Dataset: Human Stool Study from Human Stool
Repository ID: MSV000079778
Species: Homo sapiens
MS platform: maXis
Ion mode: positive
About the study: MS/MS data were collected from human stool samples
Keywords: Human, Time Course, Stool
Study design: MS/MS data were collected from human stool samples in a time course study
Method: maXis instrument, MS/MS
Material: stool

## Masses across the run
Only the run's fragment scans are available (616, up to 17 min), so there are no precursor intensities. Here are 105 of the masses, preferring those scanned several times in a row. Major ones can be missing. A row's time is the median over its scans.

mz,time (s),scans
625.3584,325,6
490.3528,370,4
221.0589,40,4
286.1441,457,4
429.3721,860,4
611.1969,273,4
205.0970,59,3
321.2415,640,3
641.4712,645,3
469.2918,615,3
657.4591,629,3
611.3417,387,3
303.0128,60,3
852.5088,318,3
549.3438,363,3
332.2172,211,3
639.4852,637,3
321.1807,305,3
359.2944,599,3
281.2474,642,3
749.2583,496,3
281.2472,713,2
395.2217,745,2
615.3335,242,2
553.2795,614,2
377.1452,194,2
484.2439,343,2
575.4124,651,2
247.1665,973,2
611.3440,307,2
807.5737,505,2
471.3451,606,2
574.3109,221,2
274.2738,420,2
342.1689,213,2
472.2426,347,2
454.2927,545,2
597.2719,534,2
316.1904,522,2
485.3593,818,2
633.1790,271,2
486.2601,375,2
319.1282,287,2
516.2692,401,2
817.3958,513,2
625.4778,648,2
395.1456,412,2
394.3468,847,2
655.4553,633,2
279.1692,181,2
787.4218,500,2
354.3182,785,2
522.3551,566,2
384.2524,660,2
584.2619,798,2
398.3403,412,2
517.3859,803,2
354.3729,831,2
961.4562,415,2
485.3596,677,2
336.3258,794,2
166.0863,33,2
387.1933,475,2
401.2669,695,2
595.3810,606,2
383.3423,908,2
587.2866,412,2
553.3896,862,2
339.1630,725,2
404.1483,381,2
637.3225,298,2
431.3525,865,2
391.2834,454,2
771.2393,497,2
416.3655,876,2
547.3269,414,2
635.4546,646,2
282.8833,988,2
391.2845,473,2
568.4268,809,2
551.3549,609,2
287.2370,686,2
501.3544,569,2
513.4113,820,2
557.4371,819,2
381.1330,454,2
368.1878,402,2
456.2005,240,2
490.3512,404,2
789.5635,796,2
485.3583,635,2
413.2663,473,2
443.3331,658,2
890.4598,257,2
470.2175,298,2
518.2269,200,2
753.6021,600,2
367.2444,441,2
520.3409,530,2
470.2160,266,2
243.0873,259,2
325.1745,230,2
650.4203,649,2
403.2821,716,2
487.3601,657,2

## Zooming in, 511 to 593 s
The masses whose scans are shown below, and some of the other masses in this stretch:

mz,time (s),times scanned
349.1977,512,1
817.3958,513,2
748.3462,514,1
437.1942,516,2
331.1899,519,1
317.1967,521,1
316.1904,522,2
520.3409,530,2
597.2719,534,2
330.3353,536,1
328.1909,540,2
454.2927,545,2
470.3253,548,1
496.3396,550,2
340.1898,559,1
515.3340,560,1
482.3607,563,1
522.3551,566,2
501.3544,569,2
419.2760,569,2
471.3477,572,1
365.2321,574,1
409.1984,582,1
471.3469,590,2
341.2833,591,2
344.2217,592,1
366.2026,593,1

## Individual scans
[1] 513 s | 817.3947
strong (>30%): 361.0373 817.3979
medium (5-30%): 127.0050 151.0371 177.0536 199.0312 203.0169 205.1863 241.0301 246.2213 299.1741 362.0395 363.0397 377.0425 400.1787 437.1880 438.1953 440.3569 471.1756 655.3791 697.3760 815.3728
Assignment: [M+Na]+ of C41H62O15; probably Betavulgaroside IV, CC1(C)CCC2(C(=O)O)CCC3(C)C(=CCC4C5(C)CCC(OC6OC(C(=O)O)C(O)C(OC(OCC(=O)O)C(O)C(=O)O)C6O)C(C)(C)C5CCC43C)C2C1 or a near isomer.
Peak assignments:
- 471.1756 = C18H31O14+
- 817.3979 = precursor

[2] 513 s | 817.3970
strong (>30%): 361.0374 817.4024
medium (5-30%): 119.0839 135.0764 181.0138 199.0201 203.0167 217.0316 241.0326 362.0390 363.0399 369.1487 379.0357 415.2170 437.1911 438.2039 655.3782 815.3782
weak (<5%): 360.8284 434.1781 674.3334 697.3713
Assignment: Best ion formula, uncertain: C41H62NaO15+.
Candidates for C41H62O15 [M+Na]+, with the chance of each:
- Betavulgaroside IV, CC1(C)CCC2(C(=O)O)CCC3(C)C(=CCC4C5(C)CCC(OC6OC(C(=O)O)C(O)C(OC(OCC(=O)O)C(O)C(=O)O)C6O)C(C)(C)C5CCC43C)C2C1 0.40
- something else 0.60
Peak assignments:
- 135.0764 = C7H12NaO+
- 181.0138 = C8H5O5+
- 217.0316 = C6H10NaO7+
- 415.2170 = C17H35O11+
- 817.4024 = precursor

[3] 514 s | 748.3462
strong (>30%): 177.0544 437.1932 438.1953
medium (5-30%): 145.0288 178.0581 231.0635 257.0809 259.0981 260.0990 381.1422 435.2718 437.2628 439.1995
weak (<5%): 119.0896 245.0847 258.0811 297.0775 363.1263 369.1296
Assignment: Tentative formulas, best first: C45H50NO9+ 0.26. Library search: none.

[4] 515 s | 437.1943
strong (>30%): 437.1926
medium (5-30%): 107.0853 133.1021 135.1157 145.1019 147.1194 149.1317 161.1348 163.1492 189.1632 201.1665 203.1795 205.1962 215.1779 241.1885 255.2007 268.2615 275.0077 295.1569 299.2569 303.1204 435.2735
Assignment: Tentatively Eplerenone, COC(=O)C1CC2=CC(=O)CCC2(C)C23OC2CC2(C)C(CCC24CCC(=O)O4)C13 (C24H30O6, [M+Na]+). This scan alone may not settle the call.
Candidates for C24H30O6 [M+Na]+, with the chance of each:
- Eplerenone, COC(=O)C1CC2=CC(=O)CCC2(C)C23OC2CC2(C)C(CCC24CCC(=O)O4)C13 0.51
- something else 0.49
Peak assignments:
- 107.0853 = C8H11+
- 133.1021 = C10H13+
- 145.1019 = C11H13+
- 163.1492 = C12H19+
- 203.1795 = C15H23+
- 205.1962 = C15H25+
- 295.1569 = C16H23O5+
- 437.1926 = precursor

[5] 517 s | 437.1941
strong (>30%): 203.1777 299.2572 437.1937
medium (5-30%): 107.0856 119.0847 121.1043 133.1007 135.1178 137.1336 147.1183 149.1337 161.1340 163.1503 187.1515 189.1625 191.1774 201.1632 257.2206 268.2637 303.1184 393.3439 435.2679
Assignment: Best ion formula, uncertain: C24H30NaO6+. This scan alone may not settle the call.
Peak assignments:
- 107.0856 = C8H11+
- 135.1178 = C10H15+
- 137.1336 = C10H17+
- 147.1183 = C11H15+
- 149.1337 = C11H17+
- 161.1340 = C12H17+
- 303.1184 = C15H20NaO5+
- 437.1937 = precursor

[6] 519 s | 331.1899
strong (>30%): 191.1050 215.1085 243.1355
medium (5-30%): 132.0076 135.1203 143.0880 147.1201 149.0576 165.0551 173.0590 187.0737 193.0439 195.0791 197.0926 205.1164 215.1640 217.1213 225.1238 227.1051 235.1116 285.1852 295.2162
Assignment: Tentatively Carnosol, CC(C)c1cc2c(c(O)c1O)C13CCCC(C)(C)C1CC2OC3=O (C20H26O4, [M+H]+). Much of the strong signal is not assigned to this ion.

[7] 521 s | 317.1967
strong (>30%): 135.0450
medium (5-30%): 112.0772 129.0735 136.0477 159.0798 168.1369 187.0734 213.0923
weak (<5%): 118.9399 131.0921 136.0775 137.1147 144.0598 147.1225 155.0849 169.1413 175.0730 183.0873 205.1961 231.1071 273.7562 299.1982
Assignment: Best ion formula, uncertain: C19H26NO3+. The selected precursor is its M+1 isotope peak.

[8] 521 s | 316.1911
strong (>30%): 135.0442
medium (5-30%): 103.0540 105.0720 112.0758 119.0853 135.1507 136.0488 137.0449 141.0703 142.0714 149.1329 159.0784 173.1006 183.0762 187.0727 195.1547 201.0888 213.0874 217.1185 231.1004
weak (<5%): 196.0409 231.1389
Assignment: Best ion formula, uncertain: C19H26NO3+.
Peak assignments:
- 103.0540 = C8H7+
- 112.0758 = C6H10NO+
- 119.0853 = C9H11+
- 135.0442 = C8H7O2+
- 141.0703 = C11H9+
- 149.1329 = C11H17+
- 201.0888 = C13H13O2+
- 231.1004 = C14H15O3+ loss of C5H11N
- 231.1389 = C15H19O2+ loss of C4H7NO

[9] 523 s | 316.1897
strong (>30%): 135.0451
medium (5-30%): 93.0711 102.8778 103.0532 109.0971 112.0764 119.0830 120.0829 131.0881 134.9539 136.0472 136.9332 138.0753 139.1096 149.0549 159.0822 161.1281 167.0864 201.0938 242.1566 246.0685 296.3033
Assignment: Best ion formula, uncertain: C19H26NO3+.
Candidates for C19H25NO3 [M+H]+, with the chance of each:
- piperettine, O=C(CCCCC=Cc1ccc2c(c1)OCO2)N1CCCCC1 0.19
- 7-(1,3-benzodioxol-5-yl)-1-piperidin-1-ylhept-2-en-1-one, O=C(C=CCCCCc1ccc2c(c1)OCO2)N1CCCCC1 0.03
- something else 0.78
Peak assignments:
- 93.0711 = C7H9+
- 103.0532 = C8H7+
- 112.0764 = C6H10NO+
- 135.0451 = C8H7O2+
- 159.0822 = C11H11O+
- 167.0864 = C13H11+
- 242.1566 = C16H20NO+ loss of C3H6O2

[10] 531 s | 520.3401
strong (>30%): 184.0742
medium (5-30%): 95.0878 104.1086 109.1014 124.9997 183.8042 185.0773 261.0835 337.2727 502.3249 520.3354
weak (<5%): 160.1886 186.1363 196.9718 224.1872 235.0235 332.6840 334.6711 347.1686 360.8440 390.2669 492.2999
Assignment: Tentatively the lipid LPC 18:2 (C26H50NO7P, [M+H]+).
Peak assignments:
- 104.1086 = C5H14NO+
- 109.1014 = C8H13+
- 124.9997 = C2H6O4P+
- 337.2727 = C21H37O3+
- 390.2669 = C23H36NO4+
- 502.3249 = C26H49NO6P+ loss of H2O
- 520.3354 = precursor

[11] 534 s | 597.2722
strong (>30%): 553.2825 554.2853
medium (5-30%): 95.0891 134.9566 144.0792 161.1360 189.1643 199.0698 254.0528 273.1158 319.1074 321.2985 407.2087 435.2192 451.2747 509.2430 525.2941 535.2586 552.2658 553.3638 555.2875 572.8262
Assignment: Neutral losses: CO2 to 553.2825, C6H10O5 to 435.2192. No confident formula. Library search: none.

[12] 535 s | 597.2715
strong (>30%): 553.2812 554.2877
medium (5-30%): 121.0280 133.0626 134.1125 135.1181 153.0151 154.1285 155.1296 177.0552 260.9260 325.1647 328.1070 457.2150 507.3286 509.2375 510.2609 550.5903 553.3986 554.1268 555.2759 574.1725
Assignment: Neutral losses: CO2 to 553.2812. Small ions: 135.1181 C10H15+. No confident formula. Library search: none.

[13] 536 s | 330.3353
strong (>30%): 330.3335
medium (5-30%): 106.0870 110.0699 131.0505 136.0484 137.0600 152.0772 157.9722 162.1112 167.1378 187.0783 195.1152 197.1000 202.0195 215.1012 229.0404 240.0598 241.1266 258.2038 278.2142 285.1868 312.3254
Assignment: Best ion formula, uncertain: C20H44NO2+. This scan alone may not settle the call. Much of the strong signal is not assigned to this ion.

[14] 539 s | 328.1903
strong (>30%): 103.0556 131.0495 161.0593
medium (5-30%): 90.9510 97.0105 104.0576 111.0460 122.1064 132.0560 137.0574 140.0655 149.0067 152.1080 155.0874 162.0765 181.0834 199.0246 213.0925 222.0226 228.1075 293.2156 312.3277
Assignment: Best ion formula, uncertain: C20H26NO3+.
Peak assignments:
- 103.0556 = C8H7+
- 111.0460 = C6H7O2+
- 131.0495 = C9H7O+
- 152.1080 = C9H14NO+
- 155.0874 = C12H11+
- 161.0593 = C10H9O2+
- 213.0925 = C14H13O2+

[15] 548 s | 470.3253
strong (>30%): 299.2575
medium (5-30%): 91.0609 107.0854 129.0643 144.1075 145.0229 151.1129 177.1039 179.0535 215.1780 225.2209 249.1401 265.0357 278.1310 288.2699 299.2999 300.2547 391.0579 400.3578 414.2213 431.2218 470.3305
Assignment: No confident formula. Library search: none.

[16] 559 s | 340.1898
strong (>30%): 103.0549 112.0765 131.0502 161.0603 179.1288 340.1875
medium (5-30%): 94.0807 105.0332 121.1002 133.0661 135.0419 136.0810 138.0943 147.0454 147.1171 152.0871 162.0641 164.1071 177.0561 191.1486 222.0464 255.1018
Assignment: Ion formula C21H26NO3+; adduct and structure open. This scan alone may not settle the call.
Peak assignments:
- 103.0549 = C8H7+
- 105.0332 = C7H5O+
- 112.0765 = C6H10NO+
- 121.1002 = C9H13+
- 131.0502 = C9H7O+
- 133.0661 = C9H9O+
- 147.0454 = C9H7O2+
- 147.1171 = C11H15+
- 161.0603 = C10H9O2+
- 164.1071 = C10H14NO+
- 177.0561 = C10H9O3+
- 255.1018 = C16H15O3+ loss of C5H11N
- 340.1875 = precursor

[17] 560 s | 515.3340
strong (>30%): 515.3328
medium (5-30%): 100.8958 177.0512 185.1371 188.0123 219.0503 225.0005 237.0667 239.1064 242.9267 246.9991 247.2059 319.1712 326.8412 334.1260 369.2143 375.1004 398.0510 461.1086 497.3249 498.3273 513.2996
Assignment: Best ion formula, uncertain: C29H48NaO6+. This scan alone may not settle the call.

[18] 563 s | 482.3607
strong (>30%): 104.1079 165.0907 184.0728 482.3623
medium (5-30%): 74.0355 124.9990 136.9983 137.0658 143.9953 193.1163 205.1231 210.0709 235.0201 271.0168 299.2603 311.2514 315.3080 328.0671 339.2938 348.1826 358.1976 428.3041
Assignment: Likely the lipid LPC O-16:0 (C24H52NO6P, [M+H]+). This scan alone may not settle the call.
Peak assignments:
- 104.1079 = C5H14NO+
- 124.9990 = C2H6O4P+
- 136.9983 = C3H6O4P+
- 165.0907 = C10H13O2+
- 184.0728 = C5H15NO4P+
- 205.1231 = C13H17O2+
- 299.2603 = C18H35O3+
- 315.3080 = C23H39+
- 482.3623 = precursor

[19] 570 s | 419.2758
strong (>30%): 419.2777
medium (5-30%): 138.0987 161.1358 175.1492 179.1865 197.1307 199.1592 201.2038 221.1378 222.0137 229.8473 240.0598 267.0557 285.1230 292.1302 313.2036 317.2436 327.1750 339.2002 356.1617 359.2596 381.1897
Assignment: Best ion formula, uncertain: C25H39O5+. This scan alone may not settle the call. Much of the strong signal is not assigned to this ion.

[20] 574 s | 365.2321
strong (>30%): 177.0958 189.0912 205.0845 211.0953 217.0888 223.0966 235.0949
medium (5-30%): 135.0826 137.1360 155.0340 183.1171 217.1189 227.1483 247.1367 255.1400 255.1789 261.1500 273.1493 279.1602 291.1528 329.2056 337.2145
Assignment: Best ion formula, uncertain: C21H33O5+. Much of the strong signal is not assigned to this ion.

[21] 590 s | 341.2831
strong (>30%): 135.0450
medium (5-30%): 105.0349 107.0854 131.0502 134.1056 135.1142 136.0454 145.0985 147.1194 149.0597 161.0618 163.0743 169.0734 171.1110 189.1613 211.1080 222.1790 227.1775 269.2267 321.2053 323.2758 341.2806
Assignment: Ion formula C24H37O+; adduct and structure open. This scan alone may not settle the call. Much of the strong signal is not assigned to this ion.

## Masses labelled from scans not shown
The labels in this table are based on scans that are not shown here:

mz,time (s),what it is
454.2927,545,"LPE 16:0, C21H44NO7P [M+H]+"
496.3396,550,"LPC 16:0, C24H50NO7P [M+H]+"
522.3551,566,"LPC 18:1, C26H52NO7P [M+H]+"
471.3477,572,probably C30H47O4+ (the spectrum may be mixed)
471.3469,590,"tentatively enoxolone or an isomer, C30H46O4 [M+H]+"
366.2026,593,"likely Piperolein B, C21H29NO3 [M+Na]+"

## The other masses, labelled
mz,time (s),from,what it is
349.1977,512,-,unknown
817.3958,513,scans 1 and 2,"likely Betavulgaroside IV or an isomer, C41H62O15 [M+Na]+"
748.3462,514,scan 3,unknown
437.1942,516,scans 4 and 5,"tentatively Eplerenone, C24H30O6 [M+Na]+"
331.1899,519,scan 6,"tentatively Carnosol, C20H26O4 [M+H]+ (the spectrum may be mixed)"
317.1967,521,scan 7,perhaps an isotope peak of C19H26NO3+
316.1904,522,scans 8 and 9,tentatively C19H26NO3+
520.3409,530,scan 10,"tentatively LPC 18:2, C26H50NO7P [M+H]+"
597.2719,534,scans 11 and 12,unknown
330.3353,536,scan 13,tentatively C20H44NO2+ (the spectrum may be mixed)
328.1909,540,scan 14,tentatively C20H26NO3+
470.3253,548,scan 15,unknown
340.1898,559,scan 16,probably C21H26NO3+
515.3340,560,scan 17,tentatively C29H48NaO6+
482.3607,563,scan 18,"likely LPC O-16:0, C24H52NO6P [M+H]+"
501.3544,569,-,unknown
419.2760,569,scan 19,tentatively C25H39O5+ (the spectrum may be mixed)
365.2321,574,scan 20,tentatively C21H33O5+ (the spectrum may be mixed)
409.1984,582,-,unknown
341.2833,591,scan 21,probably C24H37O+ (the spectrum may be mixed)
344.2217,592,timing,probably [M+H]+ of the molecule that gives 366.2026 (likely Piperolein B)

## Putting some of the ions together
- At 593 s, 2 masses probably come from one molecule, likely Piperolein B (C21H29NO3): 366.2026 [M+Na]+ and 344.2217 [M+H]+.